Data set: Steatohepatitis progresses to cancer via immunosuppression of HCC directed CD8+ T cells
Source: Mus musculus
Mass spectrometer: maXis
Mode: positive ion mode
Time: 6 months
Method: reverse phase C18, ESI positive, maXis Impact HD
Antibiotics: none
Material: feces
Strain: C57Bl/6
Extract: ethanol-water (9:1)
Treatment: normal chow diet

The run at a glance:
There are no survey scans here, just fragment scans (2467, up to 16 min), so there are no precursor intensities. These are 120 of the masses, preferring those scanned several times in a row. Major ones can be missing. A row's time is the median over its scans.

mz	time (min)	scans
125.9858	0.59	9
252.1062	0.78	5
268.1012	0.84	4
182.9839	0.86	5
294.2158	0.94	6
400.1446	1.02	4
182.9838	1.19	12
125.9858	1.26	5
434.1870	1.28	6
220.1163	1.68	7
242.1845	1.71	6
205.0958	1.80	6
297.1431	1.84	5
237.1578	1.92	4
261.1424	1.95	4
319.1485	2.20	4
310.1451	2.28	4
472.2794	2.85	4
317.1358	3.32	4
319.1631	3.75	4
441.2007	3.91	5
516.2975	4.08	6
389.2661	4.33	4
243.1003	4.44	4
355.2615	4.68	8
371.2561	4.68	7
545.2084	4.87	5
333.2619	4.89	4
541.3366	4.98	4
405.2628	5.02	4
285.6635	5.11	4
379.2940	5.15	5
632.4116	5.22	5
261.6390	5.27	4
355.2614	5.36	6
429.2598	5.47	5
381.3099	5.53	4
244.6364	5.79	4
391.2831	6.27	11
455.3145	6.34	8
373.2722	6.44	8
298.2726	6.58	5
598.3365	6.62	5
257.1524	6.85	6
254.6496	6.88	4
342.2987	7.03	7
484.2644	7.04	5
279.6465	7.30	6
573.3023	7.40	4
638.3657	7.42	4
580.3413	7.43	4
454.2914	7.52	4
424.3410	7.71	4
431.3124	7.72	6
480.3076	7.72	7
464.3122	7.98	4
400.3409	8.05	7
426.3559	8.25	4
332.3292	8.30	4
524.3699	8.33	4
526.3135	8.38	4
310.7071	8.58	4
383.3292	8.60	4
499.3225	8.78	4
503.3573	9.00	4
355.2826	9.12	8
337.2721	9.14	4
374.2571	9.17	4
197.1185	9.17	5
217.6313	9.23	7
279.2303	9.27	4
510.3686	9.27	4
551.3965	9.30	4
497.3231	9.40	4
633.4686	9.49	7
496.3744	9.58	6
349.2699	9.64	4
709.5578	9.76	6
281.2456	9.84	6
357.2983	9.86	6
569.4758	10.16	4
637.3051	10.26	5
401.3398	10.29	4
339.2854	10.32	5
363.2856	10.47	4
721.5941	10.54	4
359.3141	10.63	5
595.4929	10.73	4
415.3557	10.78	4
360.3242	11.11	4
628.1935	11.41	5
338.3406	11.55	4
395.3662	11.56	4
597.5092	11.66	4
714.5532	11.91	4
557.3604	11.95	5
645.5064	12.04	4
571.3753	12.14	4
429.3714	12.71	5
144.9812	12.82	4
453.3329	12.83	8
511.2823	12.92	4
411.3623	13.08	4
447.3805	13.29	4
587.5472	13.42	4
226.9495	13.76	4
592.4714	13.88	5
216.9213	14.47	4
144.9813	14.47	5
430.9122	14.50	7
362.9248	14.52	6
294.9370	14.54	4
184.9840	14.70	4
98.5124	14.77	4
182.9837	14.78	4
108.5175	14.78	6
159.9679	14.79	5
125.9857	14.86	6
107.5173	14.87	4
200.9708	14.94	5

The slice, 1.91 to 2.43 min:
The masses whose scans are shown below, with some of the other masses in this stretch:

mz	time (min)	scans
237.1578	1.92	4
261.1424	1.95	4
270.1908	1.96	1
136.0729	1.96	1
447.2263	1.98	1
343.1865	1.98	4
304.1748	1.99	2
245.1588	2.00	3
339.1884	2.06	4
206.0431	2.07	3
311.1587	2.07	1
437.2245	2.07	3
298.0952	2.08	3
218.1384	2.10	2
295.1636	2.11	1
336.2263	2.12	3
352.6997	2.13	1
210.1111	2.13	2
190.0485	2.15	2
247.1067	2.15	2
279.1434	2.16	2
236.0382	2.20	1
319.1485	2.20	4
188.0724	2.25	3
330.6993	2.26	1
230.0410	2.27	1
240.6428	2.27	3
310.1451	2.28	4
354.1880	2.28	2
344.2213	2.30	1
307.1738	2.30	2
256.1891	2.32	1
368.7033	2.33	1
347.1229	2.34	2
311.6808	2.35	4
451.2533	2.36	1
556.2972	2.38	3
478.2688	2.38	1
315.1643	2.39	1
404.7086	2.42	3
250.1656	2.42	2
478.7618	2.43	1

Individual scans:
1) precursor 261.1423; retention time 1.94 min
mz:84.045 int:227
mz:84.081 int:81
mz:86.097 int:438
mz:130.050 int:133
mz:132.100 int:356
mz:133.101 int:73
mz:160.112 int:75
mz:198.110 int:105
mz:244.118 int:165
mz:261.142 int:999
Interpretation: Tentative: gamma-Glutamylleucine (C11H20N2O5, [M+H]+), C(C(C)C)C(NC(=O)CCC(N)C(=O)O)C(=O)O, or a close isomer.
Peaks:
- 84.045 C4H6NO+
- 86.097 C5H12N+
- 130.050 C5H8NO3+
- 132.100 C6H14NO2+
- 198.110 C10H16NO3+ (loss of CH5NO2)
- 244.118 C11H18NO5+ (loss of NH3)
- 261.142 C11H21N2O5+ precursor

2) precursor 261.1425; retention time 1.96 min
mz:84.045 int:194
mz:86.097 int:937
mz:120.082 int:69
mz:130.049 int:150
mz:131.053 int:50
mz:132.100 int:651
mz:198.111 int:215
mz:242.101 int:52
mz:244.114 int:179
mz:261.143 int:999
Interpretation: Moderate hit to gamma-Glutamylleucine, CC(C)CC(NC(=O)CCC(N)C(=O)O)C(=O)O; C11H20N2O5 as [M+H]+. The formula is firmer than the structure.
Peaks:
- 84.045 C4H6NO+
- 86.097 C5H12N+
- 130.049 C5H8NO3+
- 132.100 C6H14NO2+
- 198.111 C10H16NO3+ (loss of CH5NO2)
- 244.114 C11H18NO5+ (loss of NH3)
- 261.143 C11H21N2O5+ precursor

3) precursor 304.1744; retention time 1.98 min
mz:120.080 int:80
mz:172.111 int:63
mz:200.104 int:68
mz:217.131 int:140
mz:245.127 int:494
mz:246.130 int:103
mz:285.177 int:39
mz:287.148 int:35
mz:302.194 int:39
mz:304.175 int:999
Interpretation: Tentatively N=C(N)NCCCC1NC(=O)C(Cc2ccccc2)NC1=O or a related isomer (C15H21N5O2, [M+H]+). Estimated probability 0.66. Class: Carboxylic acids and derivatives. A better scan would help confirm this.
Peaks:
- 120.080 C8H10N+
- 172.111 C12H14N+
- 245.127 C14H17N2O2+ (loss of CH5N3)
- 287.148 C15H19N4O2+ (loss of NH3)
- 304.175 C15H22N5O2+ precursor

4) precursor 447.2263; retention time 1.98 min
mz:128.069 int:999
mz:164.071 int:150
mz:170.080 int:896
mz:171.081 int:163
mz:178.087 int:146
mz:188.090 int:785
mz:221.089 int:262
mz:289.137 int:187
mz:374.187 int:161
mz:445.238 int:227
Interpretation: No annotation.

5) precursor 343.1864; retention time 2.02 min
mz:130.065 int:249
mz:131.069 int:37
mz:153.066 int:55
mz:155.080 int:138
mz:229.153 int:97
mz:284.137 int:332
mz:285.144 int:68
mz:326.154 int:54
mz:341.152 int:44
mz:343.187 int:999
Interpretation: No confident match or formula.

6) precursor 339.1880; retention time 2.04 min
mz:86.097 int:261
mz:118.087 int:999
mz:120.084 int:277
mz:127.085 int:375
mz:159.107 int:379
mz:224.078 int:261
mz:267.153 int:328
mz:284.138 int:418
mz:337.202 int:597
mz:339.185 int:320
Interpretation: By mass alone: 118.087 C5H12NO2+, 86.097 C5H12N+. Possible markers: 86.097 (leucine or isoleucine immonium).

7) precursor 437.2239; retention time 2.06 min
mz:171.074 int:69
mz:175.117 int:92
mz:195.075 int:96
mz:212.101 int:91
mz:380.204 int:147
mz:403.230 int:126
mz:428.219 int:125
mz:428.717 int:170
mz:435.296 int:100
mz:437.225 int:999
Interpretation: Not annotated.

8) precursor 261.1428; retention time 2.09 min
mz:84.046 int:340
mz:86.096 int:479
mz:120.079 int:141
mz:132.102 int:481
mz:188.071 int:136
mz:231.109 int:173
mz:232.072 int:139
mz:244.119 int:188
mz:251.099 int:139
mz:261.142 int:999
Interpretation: C11H21N2O5+; most likely C11H20N2O5 as [M+H]+. No structure assigned.

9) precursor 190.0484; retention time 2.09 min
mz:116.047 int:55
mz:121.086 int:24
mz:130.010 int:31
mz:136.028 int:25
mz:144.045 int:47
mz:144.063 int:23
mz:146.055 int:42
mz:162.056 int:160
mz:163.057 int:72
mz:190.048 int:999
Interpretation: C10H8NO3+; most likely C10H7NO3 as [M+H]+. No structure assigned.

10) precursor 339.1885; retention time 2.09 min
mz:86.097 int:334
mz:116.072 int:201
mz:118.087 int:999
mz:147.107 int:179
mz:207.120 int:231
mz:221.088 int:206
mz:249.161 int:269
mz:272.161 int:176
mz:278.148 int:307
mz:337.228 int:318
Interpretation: Best ion formula, uncertain: C17H27N2O5+. This ion alone may not settle the call. Estimated probability 0.53.
Peaks:
- 86.097 C5H12N+
- 118.087 C5H12NO2+
- 207.120 C9H19O5+
- 249.161 C14H21N2O2+ (loss of C3H6O3)

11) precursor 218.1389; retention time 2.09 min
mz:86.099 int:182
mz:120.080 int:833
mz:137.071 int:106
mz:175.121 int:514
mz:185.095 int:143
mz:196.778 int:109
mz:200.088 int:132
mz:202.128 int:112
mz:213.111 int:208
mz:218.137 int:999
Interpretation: The ion is C10H20NO4+. A better scan would help confirm this.

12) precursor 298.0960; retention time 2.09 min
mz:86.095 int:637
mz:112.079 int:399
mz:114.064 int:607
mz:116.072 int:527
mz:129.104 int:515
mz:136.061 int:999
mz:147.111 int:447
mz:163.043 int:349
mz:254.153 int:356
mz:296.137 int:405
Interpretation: The ion is C11H16N5O3S+. A better scan would help confirm this.

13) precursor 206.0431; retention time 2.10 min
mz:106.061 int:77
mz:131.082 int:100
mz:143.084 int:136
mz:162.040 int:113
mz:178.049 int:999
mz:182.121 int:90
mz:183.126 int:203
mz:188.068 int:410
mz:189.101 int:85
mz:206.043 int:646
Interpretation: C10H8NO4+; most likely C10H7NO4 as [M+H]+. No structure assigned. Estimated probability 0.80.
Possible structures for C10H7NO4 [M+H]+ (probability):
- 22% xanthurenic acid, O=C(O)c1cc(O)c2cccc(O)c2n1
- 4% 6,8-dihydroxyisoquinoline-3-carboxylic acid, O=C(O)c1cc2cc(O)cc(O)c2cn1
- 74% other
Peaks:
- 178.049 C9H8NO3+ (loss of CO)
- 206.043 C10H8NO4+ precursor

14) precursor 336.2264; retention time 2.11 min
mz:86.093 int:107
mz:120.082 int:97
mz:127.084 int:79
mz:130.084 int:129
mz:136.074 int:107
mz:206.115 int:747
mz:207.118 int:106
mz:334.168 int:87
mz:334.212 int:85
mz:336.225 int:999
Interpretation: C18H30N3O3+; most likely C18H29N3O3 as [M+H]+. No structure assigned. A better scan would help confirm this. Estimated probability 0.72.
Peaks:
- 127.084 C6H11N2O+
- 136.074 C8H10NO+
- 206.115 C12H16NO2+
- 336.225 C18H30N3O3+ precursor

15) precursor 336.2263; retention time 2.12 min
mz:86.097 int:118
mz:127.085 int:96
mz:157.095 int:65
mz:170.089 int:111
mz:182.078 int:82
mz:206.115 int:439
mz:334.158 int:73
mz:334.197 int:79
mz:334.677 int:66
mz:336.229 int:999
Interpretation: C18H30N3O3+; most likely C18H29N3O3 as [M+H]+. No structure assigned. A better scan would help confirm this. Estimated probability 0.71.
Peaks:
- 86.097 C5H12N+
- 127.085 C6H11N2O+
- 157.095 C7H13N2O2+
- 206.115 C12H16NO2+
- 336.229 C18H30N3O3+ precursor

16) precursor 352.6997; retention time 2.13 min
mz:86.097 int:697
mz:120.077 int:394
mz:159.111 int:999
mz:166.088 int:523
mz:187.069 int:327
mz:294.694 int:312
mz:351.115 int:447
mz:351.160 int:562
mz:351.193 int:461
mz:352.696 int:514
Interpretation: By mass alone: 86.097 C5H12N+. Possible markers: 86.097 (leucine or isoleucine immonium).

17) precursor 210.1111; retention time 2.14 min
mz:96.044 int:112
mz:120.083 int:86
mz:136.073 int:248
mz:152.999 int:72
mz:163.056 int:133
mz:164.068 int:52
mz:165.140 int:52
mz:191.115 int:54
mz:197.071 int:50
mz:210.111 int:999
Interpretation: C11H16NO3+; most likely C11H15NO3 as [M+H]+. No structure assigned.

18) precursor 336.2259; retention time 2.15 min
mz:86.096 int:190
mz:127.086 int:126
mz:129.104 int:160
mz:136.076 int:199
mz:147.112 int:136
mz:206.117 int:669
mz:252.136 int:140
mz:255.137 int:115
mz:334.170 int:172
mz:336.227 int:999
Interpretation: Best ion formula, uncertain: C18H30N3O3+. A better scan would help confirm this.

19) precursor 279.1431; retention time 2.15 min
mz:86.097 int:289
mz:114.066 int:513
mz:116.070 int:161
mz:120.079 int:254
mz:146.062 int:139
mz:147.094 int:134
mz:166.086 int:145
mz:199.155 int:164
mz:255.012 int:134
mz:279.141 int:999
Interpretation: Best ion formula, uncertain: C13H19N4O3+. A better scan would help confirm this. Estimated probability 0.77.
Peaks:
- 86.097 C5H12N+
- 114.066 C4H8N3O+
- 120.079 C8H10N+
- 166.086 C9H12NO2+
- 279.141 C13H19N4O3+ precursor

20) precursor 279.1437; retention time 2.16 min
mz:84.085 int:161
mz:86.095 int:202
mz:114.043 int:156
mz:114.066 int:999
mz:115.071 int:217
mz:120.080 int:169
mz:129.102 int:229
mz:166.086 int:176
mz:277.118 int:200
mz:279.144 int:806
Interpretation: Best ion formula, uncertain: C13H19N4O3+. A better scan would help confirm this. Estimated probability 0.77.
Peaks:
- 86.095 C5H12N+
- 114.066 C4H8N3O+
- 120.080 C8H10N+
- 129.102 C6H13N2O+
- 166.086 C9H12NO2+
- 279.144 C13H19N4O3+ precursor

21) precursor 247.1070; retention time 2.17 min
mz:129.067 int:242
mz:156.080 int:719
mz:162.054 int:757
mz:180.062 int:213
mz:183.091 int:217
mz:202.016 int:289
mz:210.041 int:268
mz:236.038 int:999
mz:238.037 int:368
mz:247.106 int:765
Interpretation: Best ion formula, uncertain: C13H15N2O3+. A better scan would help confirm this.

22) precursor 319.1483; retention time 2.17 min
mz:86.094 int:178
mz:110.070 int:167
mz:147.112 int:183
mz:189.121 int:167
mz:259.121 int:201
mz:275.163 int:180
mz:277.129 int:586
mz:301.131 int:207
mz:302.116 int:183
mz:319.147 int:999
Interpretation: Best ion formula, uncertain: C14H19N6O3+. A better scan would help confirm this. Estimated probability 0.73.
Peaks:
- 86.094 C5H12N+
- 110.070 C5H8N3+
- 147.112 C6H15N2O2+
- 275.163 C13H19N6O+ (loss of CO2)
- 277.129 C13H17N4O3+ (loss of CH2N2)
- 319.147 C14H19N6O3+ precursor

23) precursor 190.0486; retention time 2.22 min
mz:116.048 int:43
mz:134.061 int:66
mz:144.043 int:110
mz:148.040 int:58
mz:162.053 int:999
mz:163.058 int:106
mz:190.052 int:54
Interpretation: Likely Kynurenic acid, O=C(O)c1cc(=O)c2ccccc2[nH]1 (C10H7NO3, [M+H]+). Estimated probability 0.77.
Possible structures for C10H7NO3 [M+H]+ (probability):
- 77% Kynurenic acid, O=C(O)c1cc(=O)c2ccccc2[nH]1
- 5% 8-hydroxy-2-quinolinecarboxylic acid, O=C(O)c1ccc2cccc(O)c2n1
- 18% other
Peaks:
- 116.048 C8H6N+ (loss of C2H2O3)
- 134.061 C8H8NO+ (loss of C2O2)
- 144.043 C9H6NO+ (loss of CH2O2)
- 148.040 C8H6NO2+ (loss of C2H2O)
- 162.053 C9H8NO2+ (loss of CO)

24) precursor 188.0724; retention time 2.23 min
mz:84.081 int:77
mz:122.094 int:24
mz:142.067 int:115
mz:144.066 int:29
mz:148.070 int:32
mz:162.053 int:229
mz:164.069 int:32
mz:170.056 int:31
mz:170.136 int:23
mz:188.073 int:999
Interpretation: Neutral losses: CH2O2 to 142.067. By mass alone: 84.081 C5H10N+. Possible markers: 84.081 (lysine or pipecolate immonium).

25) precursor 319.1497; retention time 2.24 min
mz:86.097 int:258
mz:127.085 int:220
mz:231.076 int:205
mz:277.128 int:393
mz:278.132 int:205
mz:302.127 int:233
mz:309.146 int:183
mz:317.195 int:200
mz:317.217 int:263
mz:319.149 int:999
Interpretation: Best ion formula, uncertain: C14H19N6O3+. A better scan would help confirm this.

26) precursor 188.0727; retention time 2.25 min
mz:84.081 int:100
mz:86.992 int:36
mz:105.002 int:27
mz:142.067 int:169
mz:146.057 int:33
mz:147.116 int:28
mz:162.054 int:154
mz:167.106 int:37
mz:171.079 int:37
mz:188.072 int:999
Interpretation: Best ion formula, uncertain: C8H14NO2S+.

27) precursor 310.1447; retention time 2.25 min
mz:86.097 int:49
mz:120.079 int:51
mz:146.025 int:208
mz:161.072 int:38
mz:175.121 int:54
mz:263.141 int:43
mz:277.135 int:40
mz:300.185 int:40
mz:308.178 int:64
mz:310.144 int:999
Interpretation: By mass alone: 86.097 C5H12N+. Possible markers: 86.097 (leucine or isoleucine immonium).

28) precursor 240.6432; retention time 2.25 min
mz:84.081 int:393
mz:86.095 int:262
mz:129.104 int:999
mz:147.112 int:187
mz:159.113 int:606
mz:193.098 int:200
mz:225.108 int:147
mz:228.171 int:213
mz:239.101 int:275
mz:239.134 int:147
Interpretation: No confident match or formula.

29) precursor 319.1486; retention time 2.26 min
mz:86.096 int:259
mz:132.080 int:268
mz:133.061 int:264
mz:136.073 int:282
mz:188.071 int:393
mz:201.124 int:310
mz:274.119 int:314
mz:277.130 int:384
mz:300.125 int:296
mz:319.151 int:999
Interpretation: Best ion formula, uncertain: C14H19N6O3+. A better scan would help confirm this.

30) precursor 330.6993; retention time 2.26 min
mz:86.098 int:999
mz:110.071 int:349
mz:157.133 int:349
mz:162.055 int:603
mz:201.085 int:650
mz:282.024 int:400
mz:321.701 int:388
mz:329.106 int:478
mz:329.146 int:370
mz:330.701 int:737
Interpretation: By mass alone: 86.098 C5H12N+. Possible markers: 86.098 (leucine or isoleucine immonium).

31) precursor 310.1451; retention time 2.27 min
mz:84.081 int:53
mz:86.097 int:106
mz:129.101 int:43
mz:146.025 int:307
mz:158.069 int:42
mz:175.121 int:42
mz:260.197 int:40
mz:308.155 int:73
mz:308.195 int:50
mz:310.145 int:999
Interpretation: By mass alone: 86.097 C5H12N+, 84.081 C5H10N+. Possible markers: 86.097 (leucine or isoleucine immonium), 84.081 (lysine or pipecolate immonium).

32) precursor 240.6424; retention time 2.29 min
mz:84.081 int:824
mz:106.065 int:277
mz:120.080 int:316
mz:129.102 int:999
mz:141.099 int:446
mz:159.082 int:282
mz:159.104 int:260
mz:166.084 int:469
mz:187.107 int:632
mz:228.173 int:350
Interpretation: Unknown.

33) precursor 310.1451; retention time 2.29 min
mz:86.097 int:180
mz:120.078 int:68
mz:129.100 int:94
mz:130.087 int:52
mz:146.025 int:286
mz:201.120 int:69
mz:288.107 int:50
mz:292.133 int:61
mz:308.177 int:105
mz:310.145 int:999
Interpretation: Neutral losses: H2O to 292.133. By mass alone: 86.097 C5H12N+. Possible markers: 86.097 (leucine or isoleucine immonium).

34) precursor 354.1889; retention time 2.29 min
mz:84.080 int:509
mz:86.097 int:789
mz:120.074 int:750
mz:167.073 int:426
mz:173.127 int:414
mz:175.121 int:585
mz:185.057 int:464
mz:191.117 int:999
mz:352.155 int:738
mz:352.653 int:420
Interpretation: By mass alone: 86.097 C5H12N+, 84.080 C5H10N+. Possible markers: 86.097 (leucine or isoleucine immonium), 84.080 (lysine or pipecolate immonium).

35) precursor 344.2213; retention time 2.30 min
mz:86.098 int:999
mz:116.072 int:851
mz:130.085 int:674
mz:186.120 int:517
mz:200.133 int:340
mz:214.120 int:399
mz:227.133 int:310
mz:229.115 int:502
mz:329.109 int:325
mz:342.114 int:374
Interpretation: By mass alone: 116.072 C5H10NO2+.

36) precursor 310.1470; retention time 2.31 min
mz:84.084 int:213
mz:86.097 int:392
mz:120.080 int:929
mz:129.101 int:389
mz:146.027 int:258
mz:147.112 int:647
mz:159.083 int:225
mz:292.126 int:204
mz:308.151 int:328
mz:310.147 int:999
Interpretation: By mass alone: 86.097 C5H12N+. Possible markers: 86.097 (leucine or isoleucine immonium).

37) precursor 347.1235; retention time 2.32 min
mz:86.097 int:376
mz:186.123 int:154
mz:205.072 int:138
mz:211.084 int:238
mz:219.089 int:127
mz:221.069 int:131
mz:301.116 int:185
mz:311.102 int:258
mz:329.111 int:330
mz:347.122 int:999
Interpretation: Best ion formula, uncertain: C17H19N2O6+. Estimated probability 0.73.
Possible structures for C17H18N2O6 [M+H]+ (probability):
- 26% Nifedipine, COC(=O)C1=C(C)NC(C)=C(C(=O)OC)C1c1ccccc1[N+](=O)[O-]
- 74% other
Peaks:
- 86.097 C5H12N+
- 211.084 C13H11N2O+
- 219.089 C15H11N2+
- 221.069 C14H9N2O+
- 301.116 C16H17N2O4+ (loss of CH2O2)
- 311.102 C17H15N2O4+ (loss of 2 H2O)
- 329.111 C17H17N2O5+ (loss of H2O)
- 347.122 C17H19N2O6+ precursor

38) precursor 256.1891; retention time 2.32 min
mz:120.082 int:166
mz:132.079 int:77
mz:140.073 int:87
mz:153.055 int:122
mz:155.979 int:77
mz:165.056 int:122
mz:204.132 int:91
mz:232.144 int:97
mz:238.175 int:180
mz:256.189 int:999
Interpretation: Best ion formula, uncertain: C14H26NO3+. A better scan would help confirm this.

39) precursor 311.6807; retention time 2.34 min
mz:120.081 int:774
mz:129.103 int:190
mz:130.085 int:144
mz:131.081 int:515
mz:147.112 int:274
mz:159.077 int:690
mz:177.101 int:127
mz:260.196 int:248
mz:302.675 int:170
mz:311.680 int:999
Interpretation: Not annotated.

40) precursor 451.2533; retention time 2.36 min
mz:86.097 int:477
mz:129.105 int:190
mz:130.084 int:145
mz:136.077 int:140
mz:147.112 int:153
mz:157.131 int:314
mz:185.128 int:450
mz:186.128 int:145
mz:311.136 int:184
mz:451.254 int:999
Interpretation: Best ion formula, uncertain: C20H36N4NaO6+. This ion alone may not settle the call. Estimated probability 0.62.
Peaks:
- 86.097 C5H12N+
- 136.077 C8H10NO+
- 157.131 C8H17N2O+
- 186.128 C13H16N+
- 311.136 C13H19N4O5+
- 451.254 C20H36N4NaO6+ precursor

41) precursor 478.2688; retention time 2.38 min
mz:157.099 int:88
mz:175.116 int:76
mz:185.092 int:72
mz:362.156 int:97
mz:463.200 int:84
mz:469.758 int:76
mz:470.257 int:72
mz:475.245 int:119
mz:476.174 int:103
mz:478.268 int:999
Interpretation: Best ion formula, uncertain: C23H36N5O6+. A better scan would help confirm this. Estimated probability 0.53.
Peaks:
- 157.099 C12H13+
- 175.116 C6H15N4O2+
- 185.092 C8H13N2O3+
- 478.268 C23H36N5O6+ precursor

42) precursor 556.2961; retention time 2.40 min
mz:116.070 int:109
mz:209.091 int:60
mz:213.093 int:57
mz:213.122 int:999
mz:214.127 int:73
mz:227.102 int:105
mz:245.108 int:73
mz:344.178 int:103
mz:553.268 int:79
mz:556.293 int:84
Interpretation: C25H42N5O9+; most likely C25H41N5O9 as [M+H]+. No structure assigned. A better scan would help confirm this. Estimated probability 0.85.
Possible structures for C25H41N5O9 [M+H]+ (probability):
- 17% CC(=O)NC(C(=O)NC(C(=O)NC(C(=O)N1CCCC1C(=O)N1CCCC1C(=O)O)C(C)C)C(C)O)C(C)O (in silico)
- 83% other
Peaks:
- 116.070 C5H10NO2+
- 209.091 C10H13N2O3+
- 213.122 C10H17N2O3+
- 227.102 C10H15N2O4+
- 556.293 C25H42N5O9+ precursor

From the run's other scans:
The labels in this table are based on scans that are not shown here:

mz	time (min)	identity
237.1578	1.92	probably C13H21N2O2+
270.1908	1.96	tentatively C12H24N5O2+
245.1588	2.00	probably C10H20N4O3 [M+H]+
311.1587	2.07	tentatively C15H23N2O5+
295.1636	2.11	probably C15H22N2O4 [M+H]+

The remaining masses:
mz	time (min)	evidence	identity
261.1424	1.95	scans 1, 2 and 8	tentatively gamma-Glutamylleucine or an isomer, C11H20N2O5 [M+H]+
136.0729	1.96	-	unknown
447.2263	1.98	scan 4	unknown
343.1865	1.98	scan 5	unknown
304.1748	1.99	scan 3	tentatively N=C(N)NCCCC1NC(=O)C(Cc2ccccc2)NC1=O or an isomer, C15H21N5O2 [M+H]+
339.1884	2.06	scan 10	tentatively C17H27N2O5+
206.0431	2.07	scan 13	probably C10H7NO4 [M+H]+
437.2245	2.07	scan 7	unknown
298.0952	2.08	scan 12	probably C11H16N5O3S+
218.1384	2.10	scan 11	probably C10H20NO4+
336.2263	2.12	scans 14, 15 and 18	probably C18H29N3O3 [M+H]+
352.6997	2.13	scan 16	unknown
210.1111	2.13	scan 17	probably C11H15NO3 [M+H]+
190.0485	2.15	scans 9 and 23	likely Kynurenic acid, C10H7NO3 [M+H]+
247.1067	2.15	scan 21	tentatively C13H15N2O3+
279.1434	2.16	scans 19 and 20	tentatively C13H19N4O3+
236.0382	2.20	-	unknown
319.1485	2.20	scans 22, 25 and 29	tentatively C14H19N6O3+
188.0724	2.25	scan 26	tentatively C8H14NO2S+
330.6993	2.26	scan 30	unknown
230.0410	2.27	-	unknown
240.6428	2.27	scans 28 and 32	unknown
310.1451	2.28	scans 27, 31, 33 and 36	unknown
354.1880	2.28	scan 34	unknown
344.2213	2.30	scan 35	unknown
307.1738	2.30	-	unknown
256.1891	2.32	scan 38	tentatively C14H26NO3+
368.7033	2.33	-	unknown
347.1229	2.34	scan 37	tentatively C17H19N2O6+
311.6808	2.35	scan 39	unknown
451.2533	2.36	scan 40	tentatively C20H36N4NaO6+
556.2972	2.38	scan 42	probably C25H41N5O9 [M+H]+
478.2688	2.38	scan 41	tentatively C23H36N5O6+
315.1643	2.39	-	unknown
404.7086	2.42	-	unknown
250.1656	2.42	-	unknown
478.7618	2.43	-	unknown